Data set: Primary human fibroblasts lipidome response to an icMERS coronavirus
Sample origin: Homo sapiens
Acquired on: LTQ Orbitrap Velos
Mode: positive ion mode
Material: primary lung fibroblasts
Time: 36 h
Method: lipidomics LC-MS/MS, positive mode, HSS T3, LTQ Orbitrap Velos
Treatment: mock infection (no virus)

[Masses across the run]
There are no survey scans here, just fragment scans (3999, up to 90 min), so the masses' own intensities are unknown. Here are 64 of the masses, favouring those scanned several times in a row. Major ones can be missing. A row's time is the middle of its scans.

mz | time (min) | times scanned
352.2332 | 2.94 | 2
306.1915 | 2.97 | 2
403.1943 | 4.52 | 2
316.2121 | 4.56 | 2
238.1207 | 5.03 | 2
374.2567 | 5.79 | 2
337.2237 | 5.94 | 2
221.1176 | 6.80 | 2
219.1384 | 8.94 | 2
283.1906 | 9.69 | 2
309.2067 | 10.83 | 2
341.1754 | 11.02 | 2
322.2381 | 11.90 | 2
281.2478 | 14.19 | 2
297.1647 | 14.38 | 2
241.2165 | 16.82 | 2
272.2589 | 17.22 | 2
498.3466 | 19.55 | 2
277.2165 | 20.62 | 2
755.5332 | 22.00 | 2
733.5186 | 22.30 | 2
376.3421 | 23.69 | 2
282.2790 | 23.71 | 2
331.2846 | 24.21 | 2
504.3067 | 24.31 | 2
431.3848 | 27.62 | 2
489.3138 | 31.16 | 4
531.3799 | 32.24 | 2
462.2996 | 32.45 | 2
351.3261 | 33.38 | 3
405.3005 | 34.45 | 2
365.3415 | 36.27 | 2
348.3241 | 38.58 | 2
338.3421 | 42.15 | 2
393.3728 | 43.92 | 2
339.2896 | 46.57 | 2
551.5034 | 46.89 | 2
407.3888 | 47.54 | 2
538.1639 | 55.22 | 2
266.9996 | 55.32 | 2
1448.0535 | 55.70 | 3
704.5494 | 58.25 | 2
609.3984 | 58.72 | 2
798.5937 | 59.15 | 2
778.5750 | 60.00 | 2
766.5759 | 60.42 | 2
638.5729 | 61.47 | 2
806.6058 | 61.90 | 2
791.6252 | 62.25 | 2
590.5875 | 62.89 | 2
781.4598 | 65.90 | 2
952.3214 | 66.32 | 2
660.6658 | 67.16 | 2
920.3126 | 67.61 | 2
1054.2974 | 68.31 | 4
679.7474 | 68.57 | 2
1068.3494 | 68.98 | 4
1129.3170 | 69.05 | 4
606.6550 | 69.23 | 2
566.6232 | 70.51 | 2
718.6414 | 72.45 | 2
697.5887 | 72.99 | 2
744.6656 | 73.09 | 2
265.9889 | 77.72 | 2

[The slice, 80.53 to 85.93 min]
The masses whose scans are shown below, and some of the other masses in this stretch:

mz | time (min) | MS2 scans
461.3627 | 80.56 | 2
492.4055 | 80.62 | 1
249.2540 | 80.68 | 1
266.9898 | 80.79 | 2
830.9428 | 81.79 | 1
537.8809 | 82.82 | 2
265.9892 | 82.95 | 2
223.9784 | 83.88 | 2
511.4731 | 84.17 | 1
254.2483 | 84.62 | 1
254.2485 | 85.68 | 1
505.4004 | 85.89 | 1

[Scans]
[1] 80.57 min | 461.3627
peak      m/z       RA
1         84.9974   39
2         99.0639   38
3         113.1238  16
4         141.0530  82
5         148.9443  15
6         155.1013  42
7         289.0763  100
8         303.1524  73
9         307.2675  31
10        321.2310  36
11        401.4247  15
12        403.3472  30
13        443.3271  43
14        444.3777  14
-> The ion is C29H49O4+. A better scan would help confirm this. Some main peaks are unassigned, so the spectrum may be mixed.

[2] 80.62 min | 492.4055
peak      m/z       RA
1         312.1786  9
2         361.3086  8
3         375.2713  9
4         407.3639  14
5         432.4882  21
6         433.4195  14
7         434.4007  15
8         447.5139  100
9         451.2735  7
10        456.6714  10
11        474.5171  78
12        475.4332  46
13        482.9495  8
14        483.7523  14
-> Ion formula probably C30H54NO4+. A better scan would help confirm this. Some main peaks are unassigned, so the spectrum may be mixed.

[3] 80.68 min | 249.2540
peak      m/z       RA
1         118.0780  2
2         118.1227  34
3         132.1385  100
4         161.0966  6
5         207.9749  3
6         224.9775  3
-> Small ions: 132.1385 C7H18NO+, 118.1227 C6H16NO+. No formula scored well. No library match.

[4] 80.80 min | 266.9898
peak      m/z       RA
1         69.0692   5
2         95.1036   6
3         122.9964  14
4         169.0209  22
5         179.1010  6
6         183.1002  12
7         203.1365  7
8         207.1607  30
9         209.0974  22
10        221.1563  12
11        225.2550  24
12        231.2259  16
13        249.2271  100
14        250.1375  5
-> Likely inorganic or metal-containing ion. A better scan would help confirm this. (p = 0.78)

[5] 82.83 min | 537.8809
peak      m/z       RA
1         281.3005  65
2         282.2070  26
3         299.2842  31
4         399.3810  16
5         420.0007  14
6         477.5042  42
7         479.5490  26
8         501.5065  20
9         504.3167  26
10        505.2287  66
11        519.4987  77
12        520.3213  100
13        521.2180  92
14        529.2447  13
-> Likely inorganic or metal-containing ion. A better scan would help confirm this. (p = 0.78)

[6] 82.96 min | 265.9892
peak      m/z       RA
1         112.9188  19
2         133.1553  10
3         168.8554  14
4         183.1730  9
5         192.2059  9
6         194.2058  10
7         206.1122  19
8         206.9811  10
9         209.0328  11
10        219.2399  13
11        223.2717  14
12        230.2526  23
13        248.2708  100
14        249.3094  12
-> Likely inorganic or metal-containing ion. A better scan would help confirm this. (p = 0.78)

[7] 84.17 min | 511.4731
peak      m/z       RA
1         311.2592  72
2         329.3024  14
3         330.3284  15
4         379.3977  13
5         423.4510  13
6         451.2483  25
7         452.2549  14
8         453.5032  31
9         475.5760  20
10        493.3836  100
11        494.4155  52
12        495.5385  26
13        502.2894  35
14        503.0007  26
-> Ion formula probably C32H63O4+. Some main peaks are unassigned, so the spectrum may be mixed.

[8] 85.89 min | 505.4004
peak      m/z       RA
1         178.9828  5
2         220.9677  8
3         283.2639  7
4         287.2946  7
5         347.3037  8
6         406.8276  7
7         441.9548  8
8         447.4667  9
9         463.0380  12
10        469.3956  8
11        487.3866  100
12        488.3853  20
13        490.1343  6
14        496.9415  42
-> Ion formula probably C30H53N2O4+.

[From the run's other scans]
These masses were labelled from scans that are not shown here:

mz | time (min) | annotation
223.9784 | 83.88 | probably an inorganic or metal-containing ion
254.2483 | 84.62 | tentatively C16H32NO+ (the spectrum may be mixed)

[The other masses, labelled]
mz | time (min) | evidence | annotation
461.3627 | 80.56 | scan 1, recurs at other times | probably C29H49O4+ (the spectrum may be mixed) (perhaps background, or a peak's tail)
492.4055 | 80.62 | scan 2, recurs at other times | tentatively C30H54NO4+ (the spectrum may be mixed) (perhaps background, or a peak's tail)
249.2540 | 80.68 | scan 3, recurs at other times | not assigned (perhaps background, or a peak's tail)
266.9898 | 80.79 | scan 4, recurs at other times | probably an inorganic or metal-containing ion (perhaps background, or a peak's tail)
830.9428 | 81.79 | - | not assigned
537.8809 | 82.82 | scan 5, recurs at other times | probably an inorganic or metal-containing ion (perhaps background, or a peak's tail)
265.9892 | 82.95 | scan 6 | probably an inorganic or metal-containing ion
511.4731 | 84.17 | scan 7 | tentatively C32H63O4+ (the spectrum may be mixed)
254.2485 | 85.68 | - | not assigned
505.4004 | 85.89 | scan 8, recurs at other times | tentatively C30H53N2O4+ (perhaps background, or a peak's tail)